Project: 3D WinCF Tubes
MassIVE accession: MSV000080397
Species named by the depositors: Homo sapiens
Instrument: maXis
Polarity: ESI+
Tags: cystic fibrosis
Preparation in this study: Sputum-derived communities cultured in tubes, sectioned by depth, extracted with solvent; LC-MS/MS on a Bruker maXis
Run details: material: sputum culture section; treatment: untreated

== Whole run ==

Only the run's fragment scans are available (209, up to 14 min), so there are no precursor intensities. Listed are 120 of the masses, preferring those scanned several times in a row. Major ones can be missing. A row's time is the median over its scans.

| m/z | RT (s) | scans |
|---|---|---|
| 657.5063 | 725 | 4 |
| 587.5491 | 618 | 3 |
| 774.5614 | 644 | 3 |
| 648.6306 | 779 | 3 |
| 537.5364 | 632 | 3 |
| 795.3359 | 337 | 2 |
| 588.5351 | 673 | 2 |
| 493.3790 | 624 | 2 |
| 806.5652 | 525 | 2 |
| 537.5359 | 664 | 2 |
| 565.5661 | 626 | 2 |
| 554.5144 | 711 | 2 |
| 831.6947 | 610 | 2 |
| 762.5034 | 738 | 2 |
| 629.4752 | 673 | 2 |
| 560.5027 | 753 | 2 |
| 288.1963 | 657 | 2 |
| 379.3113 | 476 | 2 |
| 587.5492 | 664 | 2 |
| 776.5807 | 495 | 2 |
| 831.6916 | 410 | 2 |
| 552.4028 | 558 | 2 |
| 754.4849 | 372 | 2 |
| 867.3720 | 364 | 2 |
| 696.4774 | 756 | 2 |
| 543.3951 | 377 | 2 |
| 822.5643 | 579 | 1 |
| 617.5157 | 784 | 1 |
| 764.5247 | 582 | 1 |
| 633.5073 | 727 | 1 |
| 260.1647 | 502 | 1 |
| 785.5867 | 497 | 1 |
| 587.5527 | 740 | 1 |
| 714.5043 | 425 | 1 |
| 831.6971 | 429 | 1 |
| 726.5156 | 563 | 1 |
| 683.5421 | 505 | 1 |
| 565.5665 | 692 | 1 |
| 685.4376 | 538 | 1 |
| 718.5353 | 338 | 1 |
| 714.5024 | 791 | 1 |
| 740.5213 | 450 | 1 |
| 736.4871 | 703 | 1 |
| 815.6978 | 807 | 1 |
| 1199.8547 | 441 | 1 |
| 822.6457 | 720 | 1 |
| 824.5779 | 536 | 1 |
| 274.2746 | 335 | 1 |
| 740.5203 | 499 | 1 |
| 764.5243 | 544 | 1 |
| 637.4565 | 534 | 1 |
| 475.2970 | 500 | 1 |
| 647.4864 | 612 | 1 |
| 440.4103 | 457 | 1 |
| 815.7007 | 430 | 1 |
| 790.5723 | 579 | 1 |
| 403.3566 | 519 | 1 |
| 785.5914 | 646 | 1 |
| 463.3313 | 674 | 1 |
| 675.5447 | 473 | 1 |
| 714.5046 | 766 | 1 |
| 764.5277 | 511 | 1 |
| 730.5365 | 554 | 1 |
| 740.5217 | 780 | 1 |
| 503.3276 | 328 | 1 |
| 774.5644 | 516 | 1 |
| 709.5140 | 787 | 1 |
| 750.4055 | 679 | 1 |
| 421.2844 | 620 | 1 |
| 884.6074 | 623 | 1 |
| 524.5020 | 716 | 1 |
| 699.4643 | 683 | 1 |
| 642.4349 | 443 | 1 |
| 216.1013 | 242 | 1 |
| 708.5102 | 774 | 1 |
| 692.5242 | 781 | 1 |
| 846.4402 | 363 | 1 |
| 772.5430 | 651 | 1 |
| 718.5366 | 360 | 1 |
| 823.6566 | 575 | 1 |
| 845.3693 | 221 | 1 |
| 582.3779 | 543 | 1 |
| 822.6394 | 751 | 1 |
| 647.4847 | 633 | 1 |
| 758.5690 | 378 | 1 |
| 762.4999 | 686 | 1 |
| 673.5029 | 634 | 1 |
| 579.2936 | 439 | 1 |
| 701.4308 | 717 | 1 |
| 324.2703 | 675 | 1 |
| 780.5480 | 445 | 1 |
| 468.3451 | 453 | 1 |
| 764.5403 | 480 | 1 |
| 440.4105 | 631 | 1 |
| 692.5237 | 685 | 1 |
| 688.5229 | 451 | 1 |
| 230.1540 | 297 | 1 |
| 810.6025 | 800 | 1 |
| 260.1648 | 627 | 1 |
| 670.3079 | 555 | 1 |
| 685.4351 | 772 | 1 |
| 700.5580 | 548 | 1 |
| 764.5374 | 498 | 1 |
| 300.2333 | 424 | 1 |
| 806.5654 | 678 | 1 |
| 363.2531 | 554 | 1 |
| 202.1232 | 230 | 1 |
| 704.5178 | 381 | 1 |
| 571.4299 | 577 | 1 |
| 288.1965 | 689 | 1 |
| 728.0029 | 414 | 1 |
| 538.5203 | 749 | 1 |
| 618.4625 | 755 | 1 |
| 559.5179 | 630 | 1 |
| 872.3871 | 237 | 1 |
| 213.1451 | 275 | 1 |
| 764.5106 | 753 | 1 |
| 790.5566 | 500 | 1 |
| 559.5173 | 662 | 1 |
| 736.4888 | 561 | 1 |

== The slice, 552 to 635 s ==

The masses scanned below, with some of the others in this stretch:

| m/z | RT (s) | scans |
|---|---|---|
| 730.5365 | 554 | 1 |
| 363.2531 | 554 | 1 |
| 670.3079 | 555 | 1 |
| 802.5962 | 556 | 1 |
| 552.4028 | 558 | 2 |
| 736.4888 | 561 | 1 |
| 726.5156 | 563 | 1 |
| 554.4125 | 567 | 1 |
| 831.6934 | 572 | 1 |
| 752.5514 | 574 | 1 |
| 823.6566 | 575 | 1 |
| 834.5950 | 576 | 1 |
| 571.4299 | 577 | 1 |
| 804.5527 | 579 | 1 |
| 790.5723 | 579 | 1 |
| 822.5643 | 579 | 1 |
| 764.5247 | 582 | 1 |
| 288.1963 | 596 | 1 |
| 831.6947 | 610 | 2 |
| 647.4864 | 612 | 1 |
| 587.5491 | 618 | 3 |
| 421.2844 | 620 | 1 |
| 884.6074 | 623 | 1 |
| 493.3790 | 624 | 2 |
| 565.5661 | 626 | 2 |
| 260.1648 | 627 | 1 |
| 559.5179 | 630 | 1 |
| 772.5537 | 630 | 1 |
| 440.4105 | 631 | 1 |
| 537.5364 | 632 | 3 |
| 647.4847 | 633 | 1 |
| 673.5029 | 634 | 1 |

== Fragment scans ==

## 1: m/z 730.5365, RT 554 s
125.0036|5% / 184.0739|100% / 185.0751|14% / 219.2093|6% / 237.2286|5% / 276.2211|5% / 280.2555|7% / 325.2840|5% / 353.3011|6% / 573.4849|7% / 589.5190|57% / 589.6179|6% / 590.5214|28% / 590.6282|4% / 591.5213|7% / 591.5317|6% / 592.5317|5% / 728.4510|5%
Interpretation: Ion formula C40H77NO8P+; adduct and structure open. Estimated probability 0.98. Class: Glycerophospholipids.
Annotated peaks:
- 219.2093 C16H27+
- 353.3011 C22H41O3+
- 573.4849 C37H65O4+
- 589.5190 C38H69O4+ loss of C2H8NO4P
- 591.5317 C38H71O4+ loss of C2H6NO4P

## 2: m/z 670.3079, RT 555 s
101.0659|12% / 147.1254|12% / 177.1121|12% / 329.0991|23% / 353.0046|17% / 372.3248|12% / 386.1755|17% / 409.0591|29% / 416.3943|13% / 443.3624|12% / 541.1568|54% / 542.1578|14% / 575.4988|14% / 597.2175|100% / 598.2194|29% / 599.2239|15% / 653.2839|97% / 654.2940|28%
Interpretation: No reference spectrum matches. Formula candidates: C38H44N3O8+, score 0.10.

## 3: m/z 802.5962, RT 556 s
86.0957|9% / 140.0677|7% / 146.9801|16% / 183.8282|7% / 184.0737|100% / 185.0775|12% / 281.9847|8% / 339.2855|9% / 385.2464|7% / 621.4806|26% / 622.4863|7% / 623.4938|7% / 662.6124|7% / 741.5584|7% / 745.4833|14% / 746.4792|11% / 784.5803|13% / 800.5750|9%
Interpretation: Best ion formula, uncertain: C44H85NO9P+. Estimated probability 0.80. Class: Glycerophospholipids.
Annotated peaks:
- 86.0957 C5H12N+
- 339.2855 C21H39O3+
- 385.2464 C21H38O4P+
- 784.5803 C44H83NO8P+ loss of H2O

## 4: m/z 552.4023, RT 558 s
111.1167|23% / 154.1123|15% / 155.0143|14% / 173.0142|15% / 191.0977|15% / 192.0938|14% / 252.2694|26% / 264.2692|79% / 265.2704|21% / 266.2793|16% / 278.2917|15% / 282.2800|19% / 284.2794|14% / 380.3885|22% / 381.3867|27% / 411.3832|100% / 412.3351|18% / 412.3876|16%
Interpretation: Best ion formula, uncertain: C28H59NO7P+.

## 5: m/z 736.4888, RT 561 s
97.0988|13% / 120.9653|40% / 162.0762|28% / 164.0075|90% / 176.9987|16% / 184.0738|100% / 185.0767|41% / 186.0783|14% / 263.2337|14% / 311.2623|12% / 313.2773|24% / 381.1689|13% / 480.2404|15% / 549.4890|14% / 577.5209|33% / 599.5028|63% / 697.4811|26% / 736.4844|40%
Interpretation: Best ion formula, uncertain: C39H72NNaO8P+. Estimated probability 0.57.
Annotated peaks:
- 162.0762 C6H12NO4+
- 164.0075 C2H8NNaO4P+
- 577.5209 C37H69O4+ loss of C2H3NNaO4P
- 736.4844 precursor

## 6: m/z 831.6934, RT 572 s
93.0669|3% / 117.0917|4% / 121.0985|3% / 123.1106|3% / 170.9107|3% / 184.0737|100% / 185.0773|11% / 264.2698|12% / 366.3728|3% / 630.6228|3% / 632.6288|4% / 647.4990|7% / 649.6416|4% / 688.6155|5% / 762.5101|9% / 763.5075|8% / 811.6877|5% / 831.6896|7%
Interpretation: Probably SM 42:1;O3, C47H95N2O7P, as [M+H]+. Estimated probability 0.74.
Annotated peaks:
- 264.2698 C18H34N+
- 647.4990 C36H72O7P+ loss of C11H24N2
- 831.6896 precursor

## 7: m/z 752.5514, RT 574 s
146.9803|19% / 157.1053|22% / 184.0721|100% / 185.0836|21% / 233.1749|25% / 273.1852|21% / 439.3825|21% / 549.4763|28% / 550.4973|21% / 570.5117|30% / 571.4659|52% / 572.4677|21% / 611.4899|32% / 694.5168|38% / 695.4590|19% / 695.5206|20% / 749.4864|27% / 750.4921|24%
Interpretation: Best ion formula, uncertain: C43H79NO7P+.
Annotated peaks:
- 233.1749 C12H25O4+
- 273.1852 C18H25O2+
- 694.5168 C40H73NO6P+ loss of C3H6O

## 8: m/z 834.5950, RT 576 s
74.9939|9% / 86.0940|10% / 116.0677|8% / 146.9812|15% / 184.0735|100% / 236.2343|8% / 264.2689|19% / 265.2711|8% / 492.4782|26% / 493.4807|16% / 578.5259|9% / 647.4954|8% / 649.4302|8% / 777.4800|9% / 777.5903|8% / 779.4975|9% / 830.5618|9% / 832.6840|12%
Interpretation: Tentatively the lipid PC 40:6 (C48H84NO8P, [M+H]+). Estimated probability 0.57.
Annotated peaks:
- 264.2689 C18H34N+
- 492.4782 C32H62NO2+
- 647.4954 C36H72O7P+ loss of C12H13NO

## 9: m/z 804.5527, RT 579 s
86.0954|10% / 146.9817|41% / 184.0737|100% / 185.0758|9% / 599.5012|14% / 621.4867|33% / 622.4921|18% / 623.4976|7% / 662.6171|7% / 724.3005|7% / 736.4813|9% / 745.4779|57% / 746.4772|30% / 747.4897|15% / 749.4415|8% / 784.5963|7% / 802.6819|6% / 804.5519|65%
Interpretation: Ion formula C44H80NNaO8P+; adduct and structure open. Estimated probability 0.98. Class: Glycerophospholipids.
Annotated peaks:
- 86.0954 C5H12N+
- 146.9817 C2H5NaO4P+
- 736.4813 C39H72NNaO8P+ loss of C5H8
- 745.4779 C41H71NaO8P+ loss of C3H9N
- 747.4897 C41H73NaO8P+ loss of C3H7N
- 804.5519 precursor

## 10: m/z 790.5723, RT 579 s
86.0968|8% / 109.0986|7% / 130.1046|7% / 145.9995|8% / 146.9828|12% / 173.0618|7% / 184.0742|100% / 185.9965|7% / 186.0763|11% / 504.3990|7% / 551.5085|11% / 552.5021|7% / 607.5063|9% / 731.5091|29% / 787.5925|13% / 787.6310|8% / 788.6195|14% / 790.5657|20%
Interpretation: C46H81NO7P+; most likely C46H82NO8P as [M+H-H2O]+. No structure assigned. Estimated probability 0.74.
Annotated peaks:
- 86.0968 C5H12N+
- 145.9995 C4H5NO3P+
- 146.9828 C4H4O4P+
- 790.5657 precursor

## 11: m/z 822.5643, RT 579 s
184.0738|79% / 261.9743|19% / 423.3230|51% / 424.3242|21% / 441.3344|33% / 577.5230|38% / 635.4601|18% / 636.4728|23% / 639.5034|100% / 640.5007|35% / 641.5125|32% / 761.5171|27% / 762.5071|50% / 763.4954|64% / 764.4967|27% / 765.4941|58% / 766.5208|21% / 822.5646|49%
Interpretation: Probably PC 38:6;O, C46H80NO9P, as [M+H]+. This scan alone may not settle the call. Estimated probability 0.70.
Annotated peaks:
- 261.9743 C7H5NO8P+
- 635.4601 C34H68O8P+ loss of C12H13NO
- 636.4728 C37H67NO5P+ loss of C9H14O4
- 762.5071 C43H73NO8P+ loss of C3H8O
- 822.5646 precursor

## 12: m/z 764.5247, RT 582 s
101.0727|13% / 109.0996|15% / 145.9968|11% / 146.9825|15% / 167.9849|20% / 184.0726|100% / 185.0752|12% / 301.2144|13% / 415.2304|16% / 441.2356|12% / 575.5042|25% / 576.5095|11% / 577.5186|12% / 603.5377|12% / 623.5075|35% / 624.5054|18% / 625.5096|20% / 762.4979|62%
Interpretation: Best ion formula, uncertain: C43H75NO8P+. Estimated probability 0.74. Class: Glycerophospholipids.
Annotated peaks:
- 109.0996 C8H13+
- 146.9825 C4H4O4P+
- 301.2144 C20H29O2+
- 441.2356 C23H38O6P+
- 577.5186 C37H69O4+ loss of C6H6NO4P
- 603.5377 C39H71O4+ loss of C4H4NO4P
- 624.5054 C37H71NO4P+ loss of C6H4O4

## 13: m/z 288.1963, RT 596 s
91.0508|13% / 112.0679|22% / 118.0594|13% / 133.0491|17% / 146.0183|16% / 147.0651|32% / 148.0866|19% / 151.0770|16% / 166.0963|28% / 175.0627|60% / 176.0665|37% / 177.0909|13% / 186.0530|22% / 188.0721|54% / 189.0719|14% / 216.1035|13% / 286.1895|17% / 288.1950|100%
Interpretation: Ion formula C18H26NO2+; adduct and structure open. Much of the strong signal is not assigned to this ion.

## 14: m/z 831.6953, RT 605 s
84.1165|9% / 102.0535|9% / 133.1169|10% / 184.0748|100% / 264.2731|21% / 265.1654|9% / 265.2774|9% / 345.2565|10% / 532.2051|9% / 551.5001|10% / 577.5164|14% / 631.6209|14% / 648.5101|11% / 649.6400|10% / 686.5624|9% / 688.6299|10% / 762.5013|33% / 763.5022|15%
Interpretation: Best ion formula, uncertain: C47H96N2O7P+.
Annotated peaks:
- 102.0535 C4H8NO2+

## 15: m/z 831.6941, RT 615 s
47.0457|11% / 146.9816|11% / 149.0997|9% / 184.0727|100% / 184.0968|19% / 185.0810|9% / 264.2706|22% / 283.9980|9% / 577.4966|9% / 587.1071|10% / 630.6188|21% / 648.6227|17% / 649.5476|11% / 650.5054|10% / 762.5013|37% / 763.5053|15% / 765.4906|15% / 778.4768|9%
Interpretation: Best ion formula, uncertain: C47H96N2O7P+.
Annotated peaks:
- 184.0968 C9H14NO3+
- 185.0810 C9H13O4+
- 577.4966 C33H70O5P+
- 630.6188 C42H80NO2+
- 649.5476 C37H78O6P+ loss of C10H18N2O
- 650.5054 C35H73NO7P+ loss of C12H23N

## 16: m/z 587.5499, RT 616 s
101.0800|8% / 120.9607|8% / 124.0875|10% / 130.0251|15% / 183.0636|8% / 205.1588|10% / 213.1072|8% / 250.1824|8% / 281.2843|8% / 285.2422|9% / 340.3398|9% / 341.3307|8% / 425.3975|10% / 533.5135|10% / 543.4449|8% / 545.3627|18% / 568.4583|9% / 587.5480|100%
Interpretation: Best ion formula, uncertain: C36H72N2NaO2+. This ion alone may not settle the call.

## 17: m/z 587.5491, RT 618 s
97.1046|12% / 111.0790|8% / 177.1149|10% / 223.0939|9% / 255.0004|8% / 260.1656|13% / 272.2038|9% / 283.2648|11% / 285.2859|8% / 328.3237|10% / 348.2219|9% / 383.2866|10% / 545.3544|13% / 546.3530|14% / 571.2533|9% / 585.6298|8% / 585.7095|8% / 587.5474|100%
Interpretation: Ion formula C36H72N2NaO2+; adduct and structure open. This ion alone may not settle the call.

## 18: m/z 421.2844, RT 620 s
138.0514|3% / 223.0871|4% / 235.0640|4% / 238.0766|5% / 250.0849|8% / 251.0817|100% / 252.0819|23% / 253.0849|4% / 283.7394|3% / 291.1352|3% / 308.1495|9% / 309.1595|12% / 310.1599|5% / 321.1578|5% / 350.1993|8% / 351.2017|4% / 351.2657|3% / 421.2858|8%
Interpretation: C27H37N2O2+; most likely C27H36N2O2 as [M+H]+. No structure assigned. Estimated probability 0.94. Class: Anthracenes.
Candidates for C27H36N2O2 [M+H]+, with the chance of each:
- 1-(2-ethylhexylamino)-4-(pentylamino)anthracene-9,10-dione, CCCCCNc1ccc(NCC(CC)CCCC)c2c1C(=O)c1ccccc1C2=O: 0.10
- CCCCCCCCNc1ccc(NCCCCC)c2c1C(=O)c1ccccc1C2=O (in silico): 0.09
- CCCCC(CC)CNc1ccc(NCCC(C)C)c2c1C(=O)c1ccccc1C2=O: 0.09
- other: 0.72
Annotated peaks:
- 223.0871 C14H11N2O+ loss of C13H26O
- 250.0849 C16H12NO2+ loss of C11H25N
- 251.0817 C15H11N2O2+ loss of C12H26
- 309.1595 C19H21N2O2+ loss of C8H16
- 321.1578 C20H21N2O2+ loss of C7H16
- 421.2858 precursor

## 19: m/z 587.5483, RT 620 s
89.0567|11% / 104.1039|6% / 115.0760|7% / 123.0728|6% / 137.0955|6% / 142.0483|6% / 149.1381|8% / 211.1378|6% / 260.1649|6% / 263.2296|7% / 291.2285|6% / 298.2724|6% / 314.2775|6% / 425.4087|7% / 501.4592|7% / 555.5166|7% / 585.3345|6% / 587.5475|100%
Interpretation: Ion formula C36H72N2NaO2+; adduct and structure open. This ion alone may not settle the call.

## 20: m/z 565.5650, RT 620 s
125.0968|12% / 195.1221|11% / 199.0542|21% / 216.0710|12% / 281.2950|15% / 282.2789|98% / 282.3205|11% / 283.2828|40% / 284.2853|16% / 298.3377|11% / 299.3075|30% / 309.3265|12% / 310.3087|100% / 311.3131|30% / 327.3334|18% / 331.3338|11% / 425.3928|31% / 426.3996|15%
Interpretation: Tentatively N-[2-(hexadecanoylamino)ethyl]octadecanamide, CCCCCCCCCCCCCCCCCC(=O)NCCNC(=O)CCCCCCCCCCCCCCC or a related isomer (C36H72N2O2, [M+H]+). This scan alone may not settle the call. Estimated probability 0.69.
Annotated peaks:
- 125.0968 C8H13O+
- 281.2950 C18H37N2+
- 282.2789 C18H36NO+
- 309.3265 C20H41N2+
- 310.3087 C20H40NO+
- 327.3334 C20H43N2O+

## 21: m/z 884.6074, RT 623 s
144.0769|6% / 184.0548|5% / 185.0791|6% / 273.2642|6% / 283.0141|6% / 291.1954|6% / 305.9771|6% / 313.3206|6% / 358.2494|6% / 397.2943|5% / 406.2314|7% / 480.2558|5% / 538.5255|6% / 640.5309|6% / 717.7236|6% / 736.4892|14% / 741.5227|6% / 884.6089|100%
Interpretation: Probably Hex2Cer 34:1;O2, C46H87NO13, as [M+Na]+. This ion alone may not settle the call. Estimated probability 0.71.
Annotated peaks:
- 144.0769 C8H11NNa+
- 291.1954 C18H27O3+
- 640.5309 C39H71NNaO4+
- 736.4892 C39H71NNaO10+ loss of C7H16O3
- 884.6089 precursor

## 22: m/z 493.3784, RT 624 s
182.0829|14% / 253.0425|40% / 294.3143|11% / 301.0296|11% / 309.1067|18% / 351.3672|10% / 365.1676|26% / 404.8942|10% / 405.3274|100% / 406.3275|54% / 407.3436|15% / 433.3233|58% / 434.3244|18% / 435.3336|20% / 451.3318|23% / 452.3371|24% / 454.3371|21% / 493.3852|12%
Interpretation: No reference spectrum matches. No formula scored well. Precursor loses C3H6 to 451.3318.

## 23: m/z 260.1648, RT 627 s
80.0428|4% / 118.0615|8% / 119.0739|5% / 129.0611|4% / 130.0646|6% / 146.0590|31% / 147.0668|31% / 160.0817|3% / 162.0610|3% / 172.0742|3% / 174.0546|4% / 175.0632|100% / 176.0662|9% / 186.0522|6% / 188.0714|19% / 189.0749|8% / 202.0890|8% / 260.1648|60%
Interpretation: Formula C16H21NO2, ion [M+H]+. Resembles 2-heptyl-3-hydroxy-4(1H)-Quinolone (CCCCCCCc1[nH]c2ccccc2c(=O)c1O) but not peak for peak; possibly an isomer. Class: Quinolines and derivatives.
Annotated peaks:
- 130.0646 C9H8N+ loss of C7H14O2
- 146.0590 C9H8NO+ loss of C7H14O
- 174.0546 C10H8NO2+ loss of C6H14
- 188.0714 C11H10NO2+ loss of C5H12
- 260.1648 precursor

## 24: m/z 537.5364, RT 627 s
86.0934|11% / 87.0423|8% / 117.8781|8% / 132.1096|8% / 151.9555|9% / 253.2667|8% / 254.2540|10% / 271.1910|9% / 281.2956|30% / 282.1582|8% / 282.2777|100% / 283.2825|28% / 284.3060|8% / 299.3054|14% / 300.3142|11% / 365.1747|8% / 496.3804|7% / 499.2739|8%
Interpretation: C34H69N2O2+; most likely C34H68N2O2 as [M+H]+. No structure assigned. This scan alone may not settle the call. Estimated probability 0.70.
Candidates for C34H68N2O2 [M+H]+, with the chance of each:
- N-[2-(hexadecanoylamino)ethyl]hexadecanamide, CCCCCCCCCCCCCCCC(=O)NCCNC(=O)CCCCCCCCCCCCCCC: 0.24
- 2-hexyl-N-[2-(2-hexyldecanoylamino)ethyl]decanamide, CCCCCCCCC(CCCCCC)C(=O)NCCNC(=O)C(CCCCCC)CCCCCCCC: 0.03
- other: 0.73
Annotated peaks:
- 281.2956 C18H37N2+
- 282.2777 C18H36NO+
- 299.3054 C18H39N2O+

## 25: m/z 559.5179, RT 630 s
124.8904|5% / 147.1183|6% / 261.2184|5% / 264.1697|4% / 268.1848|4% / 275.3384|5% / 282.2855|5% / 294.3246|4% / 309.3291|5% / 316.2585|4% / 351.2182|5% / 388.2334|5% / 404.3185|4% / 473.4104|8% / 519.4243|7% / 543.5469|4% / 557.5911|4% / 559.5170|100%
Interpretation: Elutes with scan 24, and together they fit one molecule, C34H68N2O2, as [M+H]+ there and [M+Na]+ here. That would make the ion C34H68N2NaO2+.

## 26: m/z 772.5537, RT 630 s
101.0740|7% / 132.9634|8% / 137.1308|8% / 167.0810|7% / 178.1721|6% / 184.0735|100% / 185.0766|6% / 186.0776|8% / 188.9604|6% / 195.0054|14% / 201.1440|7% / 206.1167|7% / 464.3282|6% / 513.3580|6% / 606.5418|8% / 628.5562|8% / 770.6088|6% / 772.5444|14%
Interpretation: Tentatively the lipid PC 34:3;O (C42H78NO9P, [M+H]+). This scan alone may not settle the call. Estimated probability 0.58.
Annotated peaks:
- 137.1308 C10H17+
- 206.1167 C12H16NO2+
- 464.3282 C27H47NO3P+
- 606.5418 C38H72NO4+ loss of C4H7O5P
- 772.5444 precursor

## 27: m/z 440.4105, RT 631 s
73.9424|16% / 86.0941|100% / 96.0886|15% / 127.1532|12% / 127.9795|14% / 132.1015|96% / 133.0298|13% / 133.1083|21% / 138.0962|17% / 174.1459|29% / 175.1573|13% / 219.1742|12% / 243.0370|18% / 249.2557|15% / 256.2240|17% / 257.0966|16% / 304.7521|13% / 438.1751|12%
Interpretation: C27H54NO3+; most likely C27H53NO3 as [M+H]+. No structure assigned. Much of the strong signal is not assigned to this ion.

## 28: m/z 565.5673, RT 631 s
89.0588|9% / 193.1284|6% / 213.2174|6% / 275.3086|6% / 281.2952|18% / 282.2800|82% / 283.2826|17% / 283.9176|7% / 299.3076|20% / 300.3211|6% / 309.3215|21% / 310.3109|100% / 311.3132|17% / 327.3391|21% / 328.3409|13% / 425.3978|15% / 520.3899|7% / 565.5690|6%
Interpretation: [M+H]+ of C36H72N2O2; probably N-[2-(hexadecanoylamino)ethyl]octadecanamide, CCCCCCCCCCCCCCCCCC(=O)NCCNC(=O)CCCCCCCCCCCCCCC or a near isomer. Estimated probability 0.73. Class: Fatty Acyls. This scan alone may not settle the call.
Annotated peaks:
- 281.2952 C18H37N2+
- 282.2800 C18H36NO+
- 310.3109 C20H40NO+
- 565.5690 precursor

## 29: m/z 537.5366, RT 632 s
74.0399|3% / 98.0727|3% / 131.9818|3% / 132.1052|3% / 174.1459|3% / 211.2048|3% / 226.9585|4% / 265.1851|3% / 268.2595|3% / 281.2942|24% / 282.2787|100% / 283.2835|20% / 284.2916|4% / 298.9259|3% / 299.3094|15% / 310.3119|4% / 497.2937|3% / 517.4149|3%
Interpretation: Tentatively N-[2-(hexadecanoylamino)ethyl]hexadecanamide, CCCCCCCCCCCCCCCC(=O)NCCNC(=O)CCCCCCCCCCCCCCC or a related isomer (C34H68N2O2, [M+H]+). Estimated probability 0.69. Class: Fatty Acyls.
Annotated peaks:
- 281.2942 C18H37N2+
- 282.2787 C18H36NO+
- 310.3119 C20H40NO+

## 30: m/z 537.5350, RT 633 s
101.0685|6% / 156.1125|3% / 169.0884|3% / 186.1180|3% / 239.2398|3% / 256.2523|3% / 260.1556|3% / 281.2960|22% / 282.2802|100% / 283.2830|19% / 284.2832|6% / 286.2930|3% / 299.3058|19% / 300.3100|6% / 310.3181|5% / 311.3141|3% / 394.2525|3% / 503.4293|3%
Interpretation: Tentatively N-[2-(hexadecanoylamino)ethyl]hexadecanamide, CCCCCCCCCCCCCCCC(=O)NCCNC(=O)CCCCCCCCCCCCCCC or a related isomer (C34H68N2O2, [M+H]+). Estimated probability 0.64. Class: Fatty Acyls.
Annotated peaks:
- 281.2960 C18H37N2+
- 282.2802 C18H36NO+
- 299.3058 C18H39N2O+

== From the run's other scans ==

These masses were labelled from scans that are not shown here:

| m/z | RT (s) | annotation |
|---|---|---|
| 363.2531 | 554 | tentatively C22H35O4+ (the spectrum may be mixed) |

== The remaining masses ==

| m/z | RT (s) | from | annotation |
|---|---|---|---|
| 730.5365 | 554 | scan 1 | C40H77NO8P+ |
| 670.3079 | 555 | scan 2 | unknown |
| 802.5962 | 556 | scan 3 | tentatively C44H85NO9P+ |
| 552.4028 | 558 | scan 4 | tentatively C28H59NO7P+ |
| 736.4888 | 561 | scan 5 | tentatively C39H72NNaO8P+ |
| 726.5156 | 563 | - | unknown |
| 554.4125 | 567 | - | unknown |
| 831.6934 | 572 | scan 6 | likely SM 42:1;O3, C47H95N2O7P [M+H]+ |
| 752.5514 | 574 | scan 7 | tentatively C43H79NO7P+ |
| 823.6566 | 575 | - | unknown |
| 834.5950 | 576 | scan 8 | tentatively PC 40:6, C48H84NO8P [M+H]+ |
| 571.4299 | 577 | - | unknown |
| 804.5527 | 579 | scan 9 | C44H80NNaO8P+ |
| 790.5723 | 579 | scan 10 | probably C46H82NO8P [M+H-H2O]+ |
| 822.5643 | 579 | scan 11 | likely PC 38:6;O, C46H80NO9P [M+H]+ |
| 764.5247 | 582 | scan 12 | tentatively C43H75NO8P+ |
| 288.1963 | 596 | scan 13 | probably C18H26NO2+ (the spectrum may be mixed) |
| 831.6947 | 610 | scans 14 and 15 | tentatively C47H96N2O7P+ |
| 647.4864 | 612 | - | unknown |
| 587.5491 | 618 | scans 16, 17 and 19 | tentatively C36H72N2NaO2+ |
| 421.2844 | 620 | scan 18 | probably C27H36N2O2 [M+H]+ |
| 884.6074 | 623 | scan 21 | likely Hex2Cer 34:1;O2, C46H87NO13 [M+Na]+ |
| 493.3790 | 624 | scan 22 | unknown |
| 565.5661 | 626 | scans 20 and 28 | likely N-[2-(hexadecanoylamino)ethyl]octadecanamide or an isomer, C36H72N2O2 [M+H]+, usually a lab contaminant |
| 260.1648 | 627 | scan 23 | tentatively 2-heptyl-3-hydroxy-4(1H)-Quinolone or an isomer, C16H21NO2 [M+H]+ |
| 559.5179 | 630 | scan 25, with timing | probably [M+Na]+ of the molecule that gives 537.5364 (tentatively N-[2-(hexadecanoylamino)ethyl]hexadecanamide or an isomer), usually a lab contaminant |
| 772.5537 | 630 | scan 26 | tentatively PC 34:3;O, C42H78NO9P [M+H]+ |
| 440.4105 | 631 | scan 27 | probably C27H53NO3 [M+H]+ (the spectrum may be mixed) |
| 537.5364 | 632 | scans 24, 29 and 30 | tentatively N-[2-(hexadecanoylamino)ethyl]hexadecanamide or an isomer, C34H68N2O2 [M+H]+, usually a lab contaminant |
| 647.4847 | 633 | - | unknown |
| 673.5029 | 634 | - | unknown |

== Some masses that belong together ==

- At 632 s, 2 masses probably come from one molecule, tentatively N-[2-(hexadecanoylamino)ethyl]hexadecanamide or an isomer (C34H68N2O2), usually a lab contaminant: 537.5364 [M+H]+ and 559.5179 [M+Na]+.